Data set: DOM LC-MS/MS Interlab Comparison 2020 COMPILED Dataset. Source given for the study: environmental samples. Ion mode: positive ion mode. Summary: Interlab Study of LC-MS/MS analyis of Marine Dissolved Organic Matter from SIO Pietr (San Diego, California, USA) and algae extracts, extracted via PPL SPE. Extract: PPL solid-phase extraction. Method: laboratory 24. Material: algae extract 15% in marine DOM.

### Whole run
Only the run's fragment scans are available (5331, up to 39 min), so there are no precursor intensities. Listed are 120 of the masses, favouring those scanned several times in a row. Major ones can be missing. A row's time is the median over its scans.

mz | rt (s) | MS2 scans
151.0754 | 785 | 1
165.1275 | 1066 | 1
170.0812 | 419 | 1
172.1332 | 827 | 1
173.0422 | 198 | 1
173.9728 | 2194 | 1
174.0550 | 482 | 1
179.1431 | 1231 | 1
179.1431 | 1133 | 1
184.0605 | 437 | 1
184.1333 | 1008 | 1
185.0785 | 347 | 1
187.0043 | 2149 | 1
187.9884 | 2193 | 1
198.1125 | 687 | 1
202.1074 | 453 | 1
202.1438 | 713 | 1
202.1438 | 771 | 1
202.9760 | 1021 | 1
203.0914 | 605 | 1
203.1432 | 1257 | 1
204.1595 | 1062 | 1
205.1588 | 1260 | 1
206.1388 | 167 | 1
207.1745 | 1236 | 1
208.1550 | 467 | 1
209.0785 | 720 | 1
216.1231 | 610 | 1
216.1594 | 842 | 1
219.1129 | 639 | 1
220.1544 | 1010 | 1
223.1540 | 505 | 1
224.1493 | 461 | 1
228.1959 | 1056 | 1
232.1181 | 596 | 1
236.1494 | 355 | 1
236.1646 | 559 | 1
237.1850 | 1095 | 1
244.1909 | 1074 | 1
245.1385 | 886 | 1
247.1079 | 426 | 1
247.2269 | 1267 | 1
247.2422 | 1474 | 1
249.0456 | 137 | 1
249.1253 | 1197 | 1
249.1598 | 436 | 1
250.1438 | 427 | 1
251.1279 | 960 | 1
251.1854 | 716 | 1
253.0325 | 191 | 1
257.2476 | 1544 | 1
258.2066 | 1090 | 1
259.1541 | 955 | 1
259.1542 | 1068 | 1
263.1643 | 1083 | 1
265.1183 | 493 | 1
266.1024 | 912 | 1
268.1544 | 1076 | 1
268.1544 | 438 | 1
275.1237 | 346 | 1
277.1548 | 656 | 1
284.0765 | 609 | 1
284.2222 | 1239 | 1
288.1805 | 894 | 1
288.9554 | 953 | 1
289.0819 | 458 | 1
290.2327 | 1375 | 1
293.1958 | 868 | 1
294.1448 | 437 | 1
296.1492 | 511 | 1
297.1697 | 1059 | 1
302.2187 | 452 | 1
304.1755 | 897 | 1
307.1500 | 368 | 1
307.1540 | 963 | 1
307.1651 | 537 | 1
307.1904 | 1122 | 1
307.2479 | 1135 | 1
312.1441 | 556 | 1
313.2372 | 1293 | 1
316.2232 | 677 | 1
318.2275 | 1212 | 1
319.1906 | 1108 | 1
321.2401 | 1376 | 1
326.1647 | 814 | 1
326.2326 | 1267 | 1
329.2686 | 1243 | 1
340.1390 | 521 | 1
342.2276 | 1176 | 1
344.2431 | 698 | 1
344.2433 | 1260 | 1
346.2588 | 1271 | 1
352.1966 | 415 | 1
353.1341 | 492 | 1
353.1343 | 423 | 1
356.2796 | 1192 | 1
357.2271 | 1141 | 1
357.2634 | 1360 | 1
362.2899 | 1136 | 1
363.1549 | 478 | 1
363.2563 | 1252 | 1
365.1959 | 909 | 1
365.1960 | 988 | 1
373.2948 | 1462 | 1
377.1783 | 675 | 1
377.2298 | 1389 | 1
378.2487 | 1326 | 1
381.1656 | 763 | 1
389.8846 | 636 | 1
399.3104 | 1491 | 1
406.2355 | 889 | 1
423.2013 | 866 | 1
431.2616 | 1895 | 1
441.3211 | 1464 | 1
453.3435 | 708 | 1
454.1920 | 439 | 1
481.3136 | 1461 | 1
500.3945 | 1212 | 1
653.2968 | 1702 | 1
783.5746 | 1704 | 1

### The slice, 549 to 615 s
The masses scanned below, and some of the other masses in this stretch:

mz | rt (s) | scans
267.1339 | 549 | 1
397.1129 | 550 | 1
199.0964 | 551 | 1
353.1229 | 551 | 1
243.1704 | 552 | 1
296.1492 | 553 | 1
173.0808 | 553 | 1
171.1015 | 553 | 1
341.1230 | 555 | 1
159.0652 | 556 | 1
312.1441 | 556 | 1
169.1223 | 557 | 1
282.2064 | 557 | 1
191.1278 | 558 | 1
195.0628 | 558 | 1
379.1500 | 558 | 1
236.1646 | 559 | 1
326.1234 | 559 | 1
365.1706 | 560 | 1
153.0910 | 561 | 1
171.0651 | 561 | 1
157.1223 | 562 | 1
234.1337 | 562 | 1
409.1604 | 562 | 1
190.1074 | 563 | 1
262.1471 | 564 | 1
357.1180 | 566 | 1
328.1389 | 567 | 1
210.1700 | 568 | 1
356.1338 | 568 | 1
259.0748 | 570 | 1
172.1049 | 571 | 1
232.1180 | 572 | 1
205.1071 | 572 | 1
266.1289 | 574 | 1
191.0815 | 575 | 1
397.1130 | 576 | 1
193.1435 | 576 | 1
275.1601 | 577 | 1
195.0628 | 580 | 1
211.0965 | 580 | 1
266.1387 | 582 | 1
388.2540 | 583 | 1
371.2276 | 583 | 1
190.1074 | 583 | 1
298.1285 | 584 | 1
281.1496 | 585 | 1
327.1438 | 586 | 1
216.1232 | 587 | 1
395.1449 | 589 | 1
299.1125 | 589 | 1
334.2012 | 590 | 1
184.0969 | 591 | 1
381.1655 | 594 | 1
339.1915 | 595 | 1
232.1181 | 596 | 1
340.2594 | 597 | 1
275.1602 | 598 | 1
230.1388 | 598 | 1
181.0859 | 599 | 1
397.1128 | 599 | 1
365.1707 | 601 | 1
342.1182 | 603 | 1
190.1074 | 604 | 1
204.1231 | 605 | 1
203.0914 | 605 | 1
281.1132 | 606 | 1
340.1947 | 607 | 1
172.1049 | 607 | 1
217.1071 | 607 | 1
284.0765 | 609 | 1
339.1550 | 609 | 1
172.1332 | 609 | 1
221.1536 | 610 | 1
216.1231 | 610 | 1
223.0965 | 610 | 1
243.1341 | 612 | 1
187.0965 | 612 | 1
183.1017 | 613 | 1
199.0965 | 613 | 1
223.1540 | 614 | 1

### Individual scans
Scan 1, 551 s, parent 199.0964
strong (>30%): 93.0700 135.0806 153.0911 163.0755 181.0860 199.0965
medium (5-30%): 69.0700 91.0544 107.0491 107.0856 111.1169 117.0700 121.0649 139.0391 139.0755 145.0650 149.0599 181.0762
Ion C10H15O4+, likely [M+H]+ of C10H14O4; structure open. Estimated probability 0.87.
Peaks: 199.0965: C10H15O4+ (precursor) | 181.0860: C10H13O3+ (loss of H2O) | 163.0755: C10H11O2+ (loss of 2 H2O) | 153.0911: C9H13O2+ (loss of CH2O2) | 149.0599: C9H9O2+ | 145.0650: C10H9O+ (loss of 3 H2O) | 139.0755: C8H11O2+ (loss of C2H4O2) | 139.0391: C7H7O3+ (loss of C3H8O) | 135.0806: C9H11O+ (loss of CH2O2 + H2O) | 121.0649: C8H9O+ (loss of C2H6O3) | 117.0700: C9H9+ | 111.1169: C8H15+ (loss of C2O4) | 107.0856: C8H11+ (loss of C2H4O4) | 107.0491: C7H7O+ (loss of C3H8O3) | 93.0700: C7H9+ | 91.0544: C7H7+ | 69.0700: C5H9+

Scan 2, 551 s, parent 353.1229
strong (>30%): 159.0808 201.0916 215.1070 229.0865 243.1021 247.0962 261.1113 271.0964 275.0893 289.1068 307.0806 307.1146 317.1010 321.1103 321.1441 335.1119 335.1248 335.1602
Ion C17H21O8+, likely [M+H]+ of C17H20O8; structure open. Estimated probability 0.91.
Peaks: 335.1119: C17H19O7+ (loss of H2O) | 307.0806: C15H15O7+ (loss of C2H6O) | 289.1068: C16H17O5+ (loss of CH2O2 + H2O) | 271.0964: C16H15O4+ | 247.0962: C14H15O4+ | 243.1021: C15H15O3+ | 229.0865: C14H13O3+ | 215.1070: C14H15O2+ | 201.0916: C13H13O2+ | 159.0808: C11H11O+

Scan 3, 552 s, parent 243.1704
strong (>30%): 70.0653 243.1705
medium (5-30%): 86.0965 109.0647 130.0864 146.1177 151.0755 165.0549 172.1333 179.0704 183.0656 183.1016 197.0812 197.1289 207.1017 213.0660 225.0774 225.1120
Ion C12H23N2O3+, likely [M+H]+ of C12H22N2O3; structure open. Estimated probability 0.95.
Peaks: 243.1705: C12H23N2O3+ (precursor) | 197.1289: C10H17N2O2+ (loss of C2H6O) | 183.1016: C10H15O3+ (loss of C2H8N2) | 172.1333: C9H18NO2+ (loss of C3H5NO) | 151.0755: C9H11O2+ | 146.1177: C7H16NO2+ (loss of C5H7NO) | 130.0864: C6H12NO2+ | 109.0647: C7H9O+ | 86.0965: C5H12N+ | 70.0653: C4H8N+

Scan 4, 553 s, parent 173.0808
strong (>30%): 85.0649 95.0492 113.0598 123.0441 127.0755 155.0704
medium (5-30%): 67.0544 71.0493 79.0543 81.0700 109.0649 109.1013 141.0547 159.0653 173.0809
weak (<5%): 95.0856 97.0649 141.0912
Composition C8H13O4+; not identified further. Estimated probability 1.00.
Peaks: 173.0809: C8H13O4+ (precursor) | 159.0653: C7H11O4+ (loss of CH2) | 155.0704: C8H11O3+ (loss of H2O) | 141.0547: C7H9O3+ (loss of CH4O) | 127.0755: C7H11O2+ (loss of CH2O2) | 123.0441: C7H7O2+ | 113.0598: C6H9O2+ (loss of C2H4O2) | 109.0649: C7H9O+ (loss of CH2O2 + H2O) | 97.0649: C6H9O+ (loss of C2H4O3) | 95.0856: C7H11+ (loss of CH2O4) | 95.0492: C6H7O+ (loss of C2H6O3) | 85.0649: C5H9O+ (loss of C3H4O3) | 81.0700: C6H9+ (loss of C2H4O4) | 79.0543: C6H7+ (loss of C2H6O4) | 71.0493: C4H7O+ | 67.0544: C5H7+

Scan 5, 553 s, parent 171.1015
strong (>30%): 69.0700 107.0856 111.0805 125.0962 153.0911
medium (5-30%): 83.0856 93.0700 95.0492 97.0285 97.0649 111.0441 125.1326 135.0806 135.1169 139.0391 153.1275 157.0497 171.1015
Ion C9H15O3+, likely [M+H]+ of C9H14O3; structure open. Estimated probability 0.93.
Peaks: 171.1015: C9H15O3+ (precursor) | 153.0911: C9H13O2+ (loss of H2O) | 135.0806: C9H11O+ (loss of 2 H2O) | 125.0962: C8H13O+ (loss of CH2O2) | 111.0805: C7H11O+ (loss of C2H4O2) | 111.0441: C6H7O2+ (loss of C3H8O) | 107.0856: C8H11+ (loss of CH2O2 + H2O) | 97.0649: C6H9O+ (loss of C3H6O2) | 97.0285: C5H5O2+ (loss of C4H10O) | 95.0492: C6H7O+ (loss of C3H8O2) | 93.0700: C7H9+ (loss of C2H6O3) | 83.0856: C6H11+ (loss of C3H4O3) | 69.0700: C5H9+
Chance of each structure for C9H14O3 [M+H]+: 0.10 4-hydroxybut-2-enyl 2-methylbut-2-enoate, CC=C(C)C(=O)OCC=CCO | 0.05 Myrotheciumone A, CC1C2CC(=O)OC2CC1(C)O | 0.85 other

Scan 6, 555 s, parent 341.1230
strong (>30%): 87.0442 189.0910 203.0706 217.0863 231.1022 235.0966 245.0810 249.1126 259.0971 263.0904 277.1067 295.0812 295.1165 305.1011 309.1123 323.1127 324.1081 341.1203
Ion C16H21O8+, likely [M+H]+ of C16H20O8; structure open. Estimated probability 0.91.
Peaks: 341.1203: C16H21O8+ (precursor) | 323.1127: C16H19O7+ (loss of H2O) | 295.0812: C14H15O7+ (loss of C2H6O) | 277.1067: C15H17O5+ (loss of CH2O2 + H2O) | 259.0971: C15H15O4+ | 249.1126: C14H17O4+ (loss of C2H4O4) | 245.0810: C14H13O4+ | 235.0966: C13H15O4+ | 231.1022: C14H15O3+ | 217.0863: C13H13O3+ | 203.0706: C12H11O3+ | 189.0910: C12H13O2+ | 87.0442: C4H7O2+

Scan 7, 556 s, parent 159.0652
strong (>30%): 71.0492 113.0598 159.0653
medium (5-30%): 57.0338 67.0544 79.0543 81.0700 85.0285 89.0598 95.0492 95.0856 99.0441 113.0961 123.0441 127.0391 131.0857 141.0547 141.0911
Composition C7H11O4+; not identified further. Estimated probability 1.00.
Peaks: 159.0653: C7H11O4+ (precursor) | 141.0547: C7H9O3+ (loss of H2O) | 127.0391: C6H7O3+ (loss of CH4O) | 123.0441: C7H7O2+ (loss of 2 H2O) | 113.0598: C6H9O2+ (loss of CH2O2) | 99.0441: C5H7O2+ (loss of C2H4O2) | 95.0492: C6H7O+ (loss of CH2O2 + H2O) | 89.0598: C4H9O2+ (loss of C3H2O2) | 85.0285: C4H5O2+ (loss of C3H6O2) | 81.0700: C6H9+ (loss of CH2O4) | 79.0543: C6H7+ (loss of CH4O4) | 71.0492: C4H7O+ (loss of C3H4O3) | 67.0544: C5H7+ (loss of C2H4O4) | 57.0338: C3H5O+

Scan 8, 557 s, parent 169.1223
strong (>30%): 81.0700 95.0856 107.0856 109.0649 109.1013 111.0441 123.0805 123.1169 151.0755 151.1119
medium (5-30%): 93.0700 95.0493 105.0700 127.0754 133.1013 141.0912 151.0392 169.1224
Composition C10H17O2+; not identified further. Estimated probability 1.00.
Peaks: 169.1224: C10H17O2+ (precursor) | 151.1119: C10H15O+ (loss of H2O) | 141.0912: C8H13O2+ (loss of C2H4) | 133.1013: C10H13+ (loss of 2 H2O) | 127.0754: C7H11O2+ (loss of C3H6) | 123.1169: C9H15+ (loss of CH2O2) | 123.0805: C8H11O+ (loss of C2H6O) | 111.0441: C6H7O2+ (loss of C4H10) | 109.1013: C8H13+ (loss of C2H4O2) | 109.0649: C7H9O+ (loss of C3H8O) | 107.0856: C8H11+ (loss of C2H6O2) | 105.0700: C8H9+ | 95.0856: C7H11+ (loss of C3H6O2) | 95.0493: C6H7O+ (loss of C4H10O) | 93.0700: C7H9+ (loss of C3H8O2) | 81.0700: C6H9+ (loss of C4H8O2)

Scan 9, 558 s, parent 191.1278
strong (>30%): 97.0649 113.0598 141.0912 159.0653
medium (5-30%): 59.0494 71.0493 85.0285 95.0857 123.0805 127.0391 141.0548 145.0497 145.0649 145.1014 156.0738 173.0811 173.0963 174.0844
Ion C9H19O4+, likely [M+H]+ of C9H18O4; structure open. Estimated probability 0.95.
Peaks: 141.0912: C8H13O2+ | 123.0805: C8H11O+ | 113.0598: C6H9O2+ | 97.0649: C6H9O+ | 95.0857: C7H11+ | 85.0285: C4H5O2+ | 71.0493: C4H7O+ | 59.0494: C3H7O+

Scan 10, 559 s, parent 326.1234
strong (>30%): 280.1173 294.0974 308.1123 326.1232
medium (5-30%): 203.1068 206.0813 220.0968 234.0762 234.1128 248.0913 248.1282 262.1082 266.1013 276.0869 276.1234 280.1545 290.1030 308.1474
Composition C15H20NO7+; not identified further. Estimated probability 0.99.
Peaks: 326.1232: C15H20NO7+ (precursor) | 308.1123: C15H18NO6+ (loss of H2O) | 294.0974: C14H16NO6+ (loss of CH4O) | 290.1030: C15H16NO5+ (loss of 2 H2O) | 280.1173: C14H18NO5+ (loss of CH2O2) | 276.0869: C14H14NO5+ | 262.1082: C14H16NO4+ (loss of CH2O2 + H2O) | 248.1282: C14H18NO3+ (loss of CH2O4) | 248.0913: C13H14NO4+ (loss of C2H6O3) | 234.1128: C13H16NO3+ (loss of C2H4O4) | 234.0762: C12H12NO4+ (loss of C3H8O3) | 220.0968: C12H14NO3+ | 206.0813: C11H12NO3+ | 203.1068: C13H15O2+

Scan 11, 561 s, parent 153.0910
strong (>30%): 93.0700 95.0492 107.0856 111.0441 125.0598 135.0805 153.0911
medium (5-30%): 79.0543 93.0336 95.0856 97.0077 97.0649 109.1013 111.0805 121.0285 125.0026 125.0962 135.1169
Composition C9H13O2+; not identified further. Estimated probability 1.00.
Peaks: 153.0911: C9H13O2+ (precursor) | 135.0805: C9H11O+ (loss of H2O) | 125.0962: C8H13O+ (loss of CO) | 125.0598: C7H9O2+ (loss of C2H4) | 111.0805: C7H11O+ (loss of C2H2O) | 111.0441: C6H7O2+ (loss of C3H6) | 109.1013: C8H13+ (loss of CO2) | 107.0856: C8H11+ (loss of CH2O2) | 97.0649: C6H9O+ (loss of C3H4O) | 95.0856: C7H11+ (loss of C2H2O2) | 95.0492: C6H7O+ (loss of C3H6O) | 93.0700: C7H9+ (loss of C2H4O2) | 93.0336: C6H5O+ (loss of C3H8O) | 79.0543: C6H7+ (loss of C3H6O2)

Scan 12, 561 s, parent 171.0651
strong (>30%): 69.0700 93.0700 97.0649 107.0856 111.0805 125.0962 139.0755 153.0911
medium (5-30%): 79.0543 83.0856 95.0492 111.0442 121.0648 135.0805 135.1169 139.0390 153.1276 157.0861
Composition C8H11O4+; not identified further. Estimated probability 1.00.
Peaks: 139.0390: C7H7O3+ (loss of CH4O) | 111.0442: C6H7O2+ (loss of C2H4O2) | 97.0649: C6H9O+ (loss of C2H2O3) | 95.0492: C6H7O+ (loss of C2H4O3) | 93.0700: C7H9+ (loss of CH2O4) | 83.0856: C6H11+ (loss of C2O4) | 79.0543: C6H7+ (loss of C2H4O4) | 69.0700: C5H9+

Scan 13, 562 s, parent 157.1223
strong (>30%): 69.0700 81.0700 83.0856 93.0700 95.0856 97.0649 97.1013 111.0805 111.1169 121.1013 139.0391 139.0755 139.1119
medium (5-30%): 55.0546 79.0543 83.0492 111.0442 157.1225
Ion C9H17O2+, likely [M+H]+ of C9H16O2; structure open. Estimated probability 0.93. Likely class: Lactones.
Peaks: 157.1225: C9H17O2+ (precursor) | 139.1119: C9H15O+ (loss of H2O) | 121.1013: C9H13+ (loss of 2 H2O) | 111.1169: C8H15+ (loss of CH2O2) | 111.0805: C7H11O+ (loss of C2H6O) | 97.1013: C7H13+ (loss of C2H4O2) | 97.0649: C6H9O+ (loss of C3H8O) | 95.0856: C7H11+ (loss of C2H6O2) | 93.0700: C7H9+ | 83.0856: C6H11+ (loss of C3H6O2) | 83.0492: C5H7O+ (loss of C4H10O) | 81.0700: C6H9+ (loss of C3H8O2) | 79.0543: C6H7+ | 69.0700: C5H9+ (loss of C4H8O2) | 55.0546: C4H7+
Chance of each structure for C9H16O2 [M+H]+: 0.03 Hept-trans-2-en-1-yl acetate, CCCCC=CCOC(C)=O | 0.03 hex-2-en-1-yl propanoate, CCCC=CCOC(=O)CC | 0.03 Delta-nonalactone, CCCCC1CCCC(=O)O1 | 0.03 Allyl hexanoate, C=CCOC(=O)CCCCC | 0.88 other

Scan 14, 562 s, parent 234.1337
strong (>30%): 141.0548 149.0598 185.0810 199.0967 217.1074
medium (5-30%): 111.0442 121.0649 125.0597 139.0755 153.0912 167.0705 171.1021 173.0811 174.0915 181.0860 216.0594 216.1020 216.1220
Ion C10H20NO5+, likely [M+NH4]+ of C10H16O5; structure open. Estimated probability 0.97.
Peaks: 217.1074: C10H17O5+ (loss of NH3) | 199.0967: C10H15O4+ (loss of H2O + NH3) | 185.0810: C9H13O4+ | 181.0860: C10H13O3+ (loss of 2 H2O + NH3) | 173.0811: C8H13O4+ (loss of C2H7NO) | 171.1021: C9H15O3+ (loss of CH5NO2) | 167.0705: C9H11O3+ | 153.0912: C9H13O2+ | 149.0598: C9H9O2+ | 141.0548: C7H9O3+ | 139.0755: C8H11O2+ | 125.0597: C7H9O2+ | 121.0649: C8H9O+ | 111.0442: C6H7O2+

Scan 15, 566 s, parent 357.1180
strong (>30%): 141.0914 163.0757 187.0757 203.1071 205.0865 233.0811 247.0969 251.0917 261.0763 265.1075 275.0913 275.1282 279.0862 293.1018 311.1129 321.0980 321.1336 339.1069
Ion C16H21O9+, likely [M+H]+ of C16H20O9; structure open. Estimated probability 0.95.
Peaks: 339.1069: C16H19O8+ (loss of H2O) | 321.0980: C16H17O7+ (loss of 2 H2O) | 311.1129: C15H19O7+ (loss of CH2O2) | 293.1018: C15H17O6+ (loss of CH2O2 + H2O) | 279.0862: C14H15O6+ (loss of C2H6O3) | 275.0913: C15H15O5+ | 265.1075: C14H17O5+ (loss of C2H4O4) | 261.0763: C14H13O5+ | 251.0917: C13H15O5+ | 247.0969: C14H15O4+ | 233.0811: C13H13O4+ | 205.0865: C12H13O3+ | 203.1071: C13H15O2+ | 187.0757: C12H11O2+ | 163.0757: C10H11O2+ | 141.0914: C8H13O2+

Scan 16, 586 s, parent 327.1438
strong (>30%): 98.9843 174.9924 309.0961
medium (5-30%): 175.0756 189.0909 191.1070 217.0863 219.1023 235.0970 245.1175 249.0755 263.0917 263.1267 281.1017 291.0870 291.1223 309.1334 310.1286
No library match. No formula scored well. Losses from the precursor: H2O to 309.1334, 2 H2O to 291.1223, C2H6O to 281.1017.

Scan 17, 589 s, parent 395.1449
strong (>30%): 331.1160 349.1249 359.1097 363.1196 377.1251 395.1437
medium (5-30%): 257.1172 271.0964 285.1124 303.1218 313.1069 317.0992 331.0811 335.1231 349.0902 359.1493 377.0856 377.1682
Reads as metal adduct ion. Estimated probability 0.67.

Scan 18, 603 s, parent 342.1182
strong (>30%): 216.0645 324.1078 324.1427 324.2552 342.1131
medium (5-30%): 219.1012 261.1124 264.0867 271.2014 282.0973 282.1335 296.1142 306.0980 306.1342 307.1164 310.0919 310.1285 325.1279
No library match. No formula scored well. Losses from the precursor: H2O to 324.1078, CH4O to 310.0919, 2 H2O to 306.0980, C2H4O2 to 282.0973.

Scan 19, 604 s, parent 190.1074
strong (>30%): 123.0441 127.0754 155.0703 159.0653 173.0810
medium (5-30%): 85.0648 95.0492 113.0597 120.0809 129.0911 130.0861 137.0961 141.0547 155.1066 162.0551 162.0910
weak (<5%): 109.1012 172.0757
Composition C8H16NO4+; not identified further. Estimated probability 1.00.
Peaks: 173.0810: C8H13O4+ (loss of NH3) | 159.0653: C7H11O4+ (loss of CH5N) | 155.0703: C8H11O3+ (loss of H2O + NH3) | 141.0547: C7H9O3+ | 129.0911: C7H13O2+ (loss of CH3NO2) | 127.0754: C7H11O2+ (loss of CH5NO2) | 123.0441: C7H7O2+ | 113.0597: C6H9O2+ (loss of C2H7NO2) | 95.0492: C6H7O+ | 85.0648: C5H9O+

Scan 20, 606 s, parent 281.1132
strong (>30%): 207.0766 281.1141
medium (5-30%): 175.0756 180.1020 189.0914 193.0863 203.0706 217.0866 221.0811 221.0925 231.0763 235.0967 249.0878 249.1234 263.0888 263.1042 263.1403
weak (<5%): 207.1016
Ion C13H17N2O5+, likely [M+H]+ of C13H16N2O5; structure open. Estimated probability 0.83.
Peaks: 281.1141: C13H17N2O5+ (precursor) | 249.0878: C12H13N2O4+ (loss of CH4O) | 231.0763: C12H11N2O3+ | 221.0925: C11H13N2O3+ (loss of C2H4O2) | 221.0811: C12H13O4+ (loss of CH4N2O) | 207.1016: C12H15O3+ (loss of CH2N2O2) | 207.0766: C10H11N2O3+ (loss of C3H6O2) | 203.0706: C12H11O3+ (loss of CH6N2O2) | 193.0863: C11H13O3+ (loss of C2H4N2O2) | 189.0914: C12H13O2+ (loss of CH4N2O3) | 180.1020: C10H14NO2+ | 175.0756: C11H11O2+

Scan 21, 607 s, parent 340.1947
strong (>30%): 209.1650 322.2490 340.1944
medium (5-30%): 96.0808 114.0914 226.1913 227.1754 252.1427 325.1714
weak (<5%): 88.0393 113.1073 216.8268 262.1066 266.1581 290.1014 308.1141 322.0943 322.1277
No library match. No formula scored well. Small ions: 114.0914 C6H12NO+, 96.0808 C6H10N+.

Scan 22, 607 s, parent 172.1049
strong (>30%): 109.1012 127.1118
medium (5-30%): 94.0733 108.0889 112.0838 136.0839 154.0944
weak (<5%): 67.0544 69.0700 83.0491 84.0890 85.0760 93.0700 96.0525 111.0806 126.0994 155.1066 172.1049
Ion C9H15O3+, likely [M+H]+ of C9H14O3; structure open. What was isolated is the M+1 isotope of that ion. Estimated probability 0.90.

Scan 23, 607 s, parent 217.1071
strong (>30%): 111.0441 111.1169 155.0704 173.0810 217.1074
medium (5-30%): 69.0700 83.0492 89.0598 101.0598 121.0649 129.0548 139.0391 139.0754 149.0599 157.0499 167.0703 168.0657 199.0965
Tentative composition C10H17O5+. Estimated probability 0.82.
Peaks: 217.1074: C10H17O5+ (precursor) | 199.0965: C10H15O4+ (loss of H2O) | 173.0810: C8H13O4+ (loss of C2H4O) | 167.0703: C9H11O3+ | 157.0499: C7H9O4+ (loss of C3H8O) | 155.0704: C8H11O3+ (loss of C2H6O2) | 149.0599: C9H9O2+ | 139.0754: C8H11O2+ (loss of C2H6O3) | 139.0391: C7H7O3+ | 129.0548: C6H9O3+ (loss of C4H8O2) | 121.0649: C8H9O+ | 111.1169: C8H15+ | 111.0441: C6H7O2+ | 101.0598: C5H9O2+ | 89.0598: C4H9O2+ | 83.0492: C5H7O+ | 69.0700: C5H9+

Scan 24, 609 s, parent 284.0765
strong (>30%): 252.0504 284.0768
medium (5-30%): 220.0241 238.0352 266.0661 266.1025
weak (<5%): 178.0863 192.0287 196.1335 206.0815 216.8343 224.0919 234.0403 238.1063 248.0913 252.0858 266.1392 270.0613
Composition C12H14NO7+; not identified further. Estimated probability 0.94.
Peaks: 284.0768: C12H14NO7+ (precursor) | 270.0613: C11H12NO7+ (loss of CH2) | 266.0661: C12H12NO6+ (loss of H2O) | 252.0504: C11H10NO6+ (loss of CH4O) | 238.0352: C10H8NO6+ (loss of C2H6O) | 220.0241: C10H6NO5+

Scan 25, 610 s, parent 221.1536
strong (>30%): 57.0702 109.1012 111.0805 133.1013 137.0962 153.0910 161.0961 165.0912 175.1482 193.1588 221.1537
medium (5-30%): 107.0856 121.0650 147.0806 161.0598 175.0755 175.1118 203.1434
Composition C14H21O2+; not identified further. Estimated probability 1.00.
Peaks: 221.1537: C14H21O2+ (precursor) | 203.1434: C14H19O+ (loss of H2O) | 193.1588: C13H21O+ (loss of CO) | 175.1482: C13H19+ (loss of CH2O2) | 175.1118: C12H15O+ (loss of C2H6O) | 165.0912: C10H13O2+ (loss of C4H8) | 161.0961: C11H13O+ (loss of C3H8O) | 153.0910: C9H13O2+ (loss of C5H8) | 147.0806: C10H11O+ (loss of C4H10O) | 137.0962: C9H13O+ (loss of C5H8O) | 133.1013: C10H13+ (loss of C4H8O2) | 121.0650: C8H9O+ | 111.0805: C7H11O+ | 109.1012: C8H13+ | 107.0856: C8H11+ | 57.0702: C4H9+

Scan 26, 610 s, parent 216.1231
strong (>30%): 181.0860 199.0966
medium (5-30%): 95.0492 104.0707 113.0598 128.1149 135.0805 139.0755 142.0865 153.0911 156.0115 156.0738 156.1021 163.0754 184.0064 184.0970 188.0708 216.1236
Composition C10H18NO4+; not identified further. Estimated probability 1.00.
Peaks: 216.1236: C10H18NO4+ (precursor) | 199.0966: C10H15O4+ (loss of NH3) | 184.0970: C9H14NO3+ (loss of CH4O) | 181.0860: C10H13O3+ (loss of H2O + NH3) | 163.0754: C10H11O2+ (loss of 2 H2O + NH3) | 156.1021: C8H14NO2+ (loss of C2H4O2) | 153.0911: C9H13O2+ (loss of CH5NO2) | 139.0755: C8H11O2+ (loss of C2H7NO2) | 135.0805: C9H11O+ | 113.0598: C6H9O2+ | 95.0492: C6H7O+

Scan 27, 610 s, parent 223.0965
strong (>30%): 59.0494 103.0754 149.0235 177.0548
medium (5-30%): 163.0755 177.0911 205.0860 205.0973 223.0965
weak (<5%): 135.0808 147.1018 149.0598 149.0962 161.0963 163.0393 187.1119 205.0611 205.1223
Ion C12H15O4+, likely [M+H]+ of C12H14O4; structure open. Estimated probability 0.96.
Peaks: 223.0965: C12H15O4+ (precursor) | 205.0860: C12H13O3+ (loss of H2O) | 177.0911: C11H13O2+ (loss of CH2O2) | 177.0548: C10H9O3+ (loss of C2H6O) | 163.0755: C10H11O2+ (loss of C2H4O2) | 161.0963: C11H13O+ (loss of CH2O3) | 149.0962: C10H13O+ (loss of C2H2O3) | 149.0235: C8H5O3+ (loss of C4H10O) | 135.0808: C9H11O+ (loss of C3H4O3) | 103.0754: C5H11O2+ | 59.0494: C3H7O+
Chance of each structure for C12H14O4 [M+H]+: 0.18 Diethyl phthalate, CCOC(=O)c1ccccc1C(=O)OCC | 0.82 other

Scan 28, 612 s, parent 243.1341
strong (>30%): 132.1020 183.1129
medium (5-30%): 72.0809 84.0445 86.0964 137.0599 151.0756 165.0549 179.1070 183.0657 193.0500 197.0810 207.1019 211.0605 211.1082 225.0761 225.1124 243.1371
Composition C11H19N2O4+; not identified further. Estimated probability 1.00. Likely class: Carboxylic acids and derivatives.
Peaks: 211.1082: C10H15N2O3+ (loss of CH4O) | 197.0810: C10H13O4+ (loss of CH6N2) | 183.1129: C9H15N2O2+ (loss of C2H4O2) | 183.0657: C9H11O4+ (loss of C2H8N2) | 165.0549: C9H9O3+ | 151.0756: C9H11O2+ (loss of C2H8N2O2) | 137.0599: C8H9O2+ | 132.1020: C6H14NO2+ | 86.0964: C5H12N+ | 84.0445: C4H6NO+ | 72.0809: C4H10N+

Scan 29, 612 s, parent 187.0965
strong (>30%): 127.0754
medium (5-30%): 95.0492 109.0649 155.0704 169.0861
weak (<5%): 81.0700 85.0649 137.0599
Composition C9H15O4+; not identified further. Estimated probability 1.00.
Peaks: 169.0861: C9H13O3+ (loss of H2O) | 155.0704: C8H11O3+ (loss of CH4O) | 127.0754: C7H11O2+ (loss of C2H4O2) | 109.0649: C7H9O+ (loss of C2H6O3) | 95.0492: C6H7O+ (loss of C3H8O3)

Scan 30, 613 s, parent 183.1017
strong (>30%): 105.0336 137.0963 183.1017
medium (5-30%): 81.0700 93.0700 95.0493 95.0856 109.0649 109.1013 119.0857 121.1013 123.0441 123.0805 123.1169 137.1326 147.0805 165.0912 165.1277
Ion C10H15O3+, likely [M+H]+ of C10H14O3; structure open. Estimated probability 0.72.
Peaks: 183.1017: C10H15O3+ (precursor) | 165.0912: C10H13O2+ (loss of H2O) | 147.0805: C10H11O+ (loss of 2 H2O) | 137.0963: C9H13O+ (loss of CH2O2) | 123.0805: C8H11O+ (loss of C2H4O2) | 123.0441: C7H7O2+ (loss of C3H8O) | 121.1013: C9H13+ (loss of CH2O3) | 119.0857: C9H11+ (loss of CH2O2 + H2O) | 109.1013: C8H13+ (loss of C2H2O3) | 109.0649: C7H9O+ (loss of C3H6O2) | 105.0336: C7H5O+ | 95.0856: C7H11+ (loss of C3H4O3) | 95.0493: C6H7O+ (loss of C4H8O2) | 93.0700: C7H9+ (loss of C3H6O3) | 81.0700: C6H9+

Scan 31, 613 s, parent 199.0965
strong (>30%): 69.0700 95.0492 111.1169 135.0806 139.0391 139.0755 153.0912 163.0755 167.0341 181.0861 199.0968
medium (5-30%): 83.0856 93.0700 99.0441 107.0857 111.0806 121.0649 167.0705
Composition C10H15O4+; not identified further. Estimated probability 1.00.
Peaks: 199.0968: C10H15O4+ (precursor) | 181.0861: C10H13O3+ (loss of H2O) | 167.0705: C9H11O3+ (loss of CH4O) | 163.0755: C10H11O2+ (loss of 2 H2O) | 153.0912: C9H13O2+ (loss of CH2O2) | 139.0755: C8H11O2+ (loss of C2H4O2) | 139.0391: C7H7O3+ (loss of C3H8O) | 135.0806: C9H11O+ (loss of CH2O2 + H2O) | 121.0649: C8H9O+ (loss of C2H6O3) | 111.1169: C8H15+ (loss of C2O4) | 111.0806: C7H11O+ (loss of C3H4O3) | 107.0857: C8H11+ (loss of C2H4O4) | 99.0441: C5H7O2+ | 95.0492: C6H7O+ | 93.0700: C7H9+ | 83.0856: C6H11+ | 69.0700: C5H9+

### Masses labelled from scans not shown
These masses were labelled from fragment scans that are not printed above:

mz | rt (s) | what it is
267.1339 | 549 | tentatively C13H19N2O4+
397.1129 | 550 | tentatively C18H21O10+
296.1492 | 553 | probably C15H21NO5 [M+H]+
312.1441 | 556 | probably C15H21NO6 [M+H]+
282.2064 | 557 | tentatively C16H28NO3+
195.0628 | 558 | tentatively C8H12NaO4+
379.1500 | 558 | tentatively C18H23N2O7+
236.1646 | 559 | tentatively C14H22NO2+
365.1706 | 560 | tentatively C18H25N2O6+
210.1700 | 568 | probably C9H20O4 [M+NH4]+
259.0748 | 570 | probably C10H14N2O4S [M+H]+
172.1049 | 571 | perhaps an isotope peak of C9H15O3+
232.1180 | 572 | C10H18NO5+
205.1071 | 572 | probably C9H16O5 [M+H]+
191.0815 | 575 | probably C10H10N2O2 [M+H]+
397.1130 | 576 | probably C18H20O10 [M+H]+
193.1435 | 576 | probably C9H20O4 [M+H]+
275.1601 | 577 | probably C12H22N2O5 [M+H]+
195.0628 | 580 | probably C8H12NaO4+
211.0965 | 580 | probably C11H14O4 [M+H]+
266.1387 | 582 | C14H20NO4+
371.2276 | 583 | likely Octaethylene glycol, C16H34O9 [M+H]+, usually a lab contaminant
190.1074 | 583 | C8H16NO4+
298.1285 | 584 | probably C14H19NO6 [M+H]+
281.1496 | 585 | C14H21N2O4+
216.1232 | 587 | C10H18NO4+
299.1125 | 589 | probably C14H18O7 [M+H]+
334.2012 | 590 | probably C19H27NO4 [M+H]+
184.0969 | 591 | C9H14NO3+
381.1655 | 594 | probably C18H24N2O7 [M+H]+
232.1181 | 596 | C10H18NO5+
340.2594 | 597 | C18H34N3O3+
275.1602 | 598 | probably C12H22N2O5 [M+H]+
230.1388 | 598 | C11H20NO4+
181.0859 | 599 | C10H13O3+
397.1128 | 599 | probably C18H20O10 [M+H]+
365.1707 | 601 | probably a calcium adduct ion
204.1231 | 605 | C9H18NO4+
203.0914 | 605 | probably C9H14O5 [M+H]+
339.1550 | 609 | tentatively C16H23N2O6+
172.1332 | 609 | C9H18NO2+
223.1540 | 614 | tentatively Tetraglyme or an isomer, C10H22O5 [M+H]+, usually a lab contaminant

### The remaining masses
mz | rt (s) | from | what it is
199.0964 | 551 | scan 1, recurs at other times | probably C10H14O4 [M+H]+ (perhaps background, or a peak's tail)
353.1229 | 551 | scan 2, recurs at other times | probably C17H20O8 [M+H]+ (perhaps background, or a peak's tail)
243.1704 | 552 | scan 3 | probably C12H22N2O3 [M+H]+
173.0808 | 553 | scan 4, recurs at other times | C8H13O4+ (perhaps background, or a peak's tail)
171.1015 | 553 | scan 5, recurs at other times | probably C9H14O3 [M+H]+ (perhaps background, or a peak's tail)
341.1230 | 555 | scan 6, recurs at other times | probably C16H20O8 [M+H]+ (perhaps background, or a peak's tail)
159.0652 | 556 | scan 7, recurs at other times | C7H11O4+ (perhaps background, or a peak's tail)
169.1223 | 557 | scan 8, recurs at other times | C10H17O2+ (perhaps background, or a peak's tail)
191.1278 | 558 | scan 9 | probably C9H18O4 [M+H]+
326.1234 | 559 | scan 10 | C15H20NO7+
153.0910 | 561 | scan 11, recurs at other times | C9H13O2+ (perhaps background, or a peak's tail)
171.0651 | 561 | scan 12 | C8H11O4+
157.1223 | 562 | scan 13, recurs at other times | probably C9H16O2 [M+H]+ (perhaps background, or a peak's tail)
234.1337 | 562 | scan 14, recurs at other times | probably C10H16O5 [M+NH4]+ (perhaps background, or a peak's tail)
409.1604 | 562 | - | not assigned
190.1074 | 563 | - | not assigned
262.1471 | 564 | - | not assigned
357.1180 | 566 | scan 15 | probably C16H20O9 [M+H]+
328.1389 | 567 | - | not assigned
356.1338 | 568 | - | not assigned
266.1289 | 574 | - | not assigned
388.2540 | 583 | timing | probably [M+NH4]+ of the molecule that gives 371.2276 (likely Octaethylene glycol), usually a lab contaminant
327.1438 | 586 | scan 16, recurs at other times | not assigned (perhaps background, or a peak's tail)
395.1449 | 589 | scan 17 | probably a metal adduct ion
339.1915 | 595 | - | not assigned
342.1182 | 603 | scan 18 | not assigned
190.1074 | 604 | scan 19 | C8H16NO4+
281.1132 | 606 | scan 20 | probably C13H16N2O5 [M+H]+
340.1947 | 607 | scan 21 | not assigned
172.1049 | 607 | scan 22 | perhaps an isotope peak of C9H15O3+
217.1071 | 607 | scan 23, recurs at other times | tentatively C10H17O5+ (perhaps background, or a peak's tail)
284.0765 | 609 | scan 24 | C12H14NO7+
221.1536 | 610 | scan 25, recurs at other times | C14H21O2+ (perhaps background, or a peak's tail)
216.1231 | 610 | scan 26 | C10H18NO4+
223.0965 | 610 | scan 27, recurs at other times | probably C12H14O4 [M+H]+ (perhaps background, or a peak's tail)
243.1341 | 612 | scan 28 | C11H19N2O4+
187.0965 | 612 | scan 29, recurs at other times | C9H15O4+ (perhaps background, or a peak's tail)
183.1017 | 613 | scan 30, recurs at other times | probably C10H14O3 [M+H]+ (perhaps background, or a peak's tail)
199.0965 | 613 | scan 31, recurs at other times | C10H15O4+ (perhaps background, or a peak's tail)

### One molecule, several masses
- At 583 s, 2 masses probably come from one molecule, likely Octaethylene glycol (C16H34O9), usually a lab contaminant: 371.2276 [M+H]+ and 388.2540 [M+NH4]+.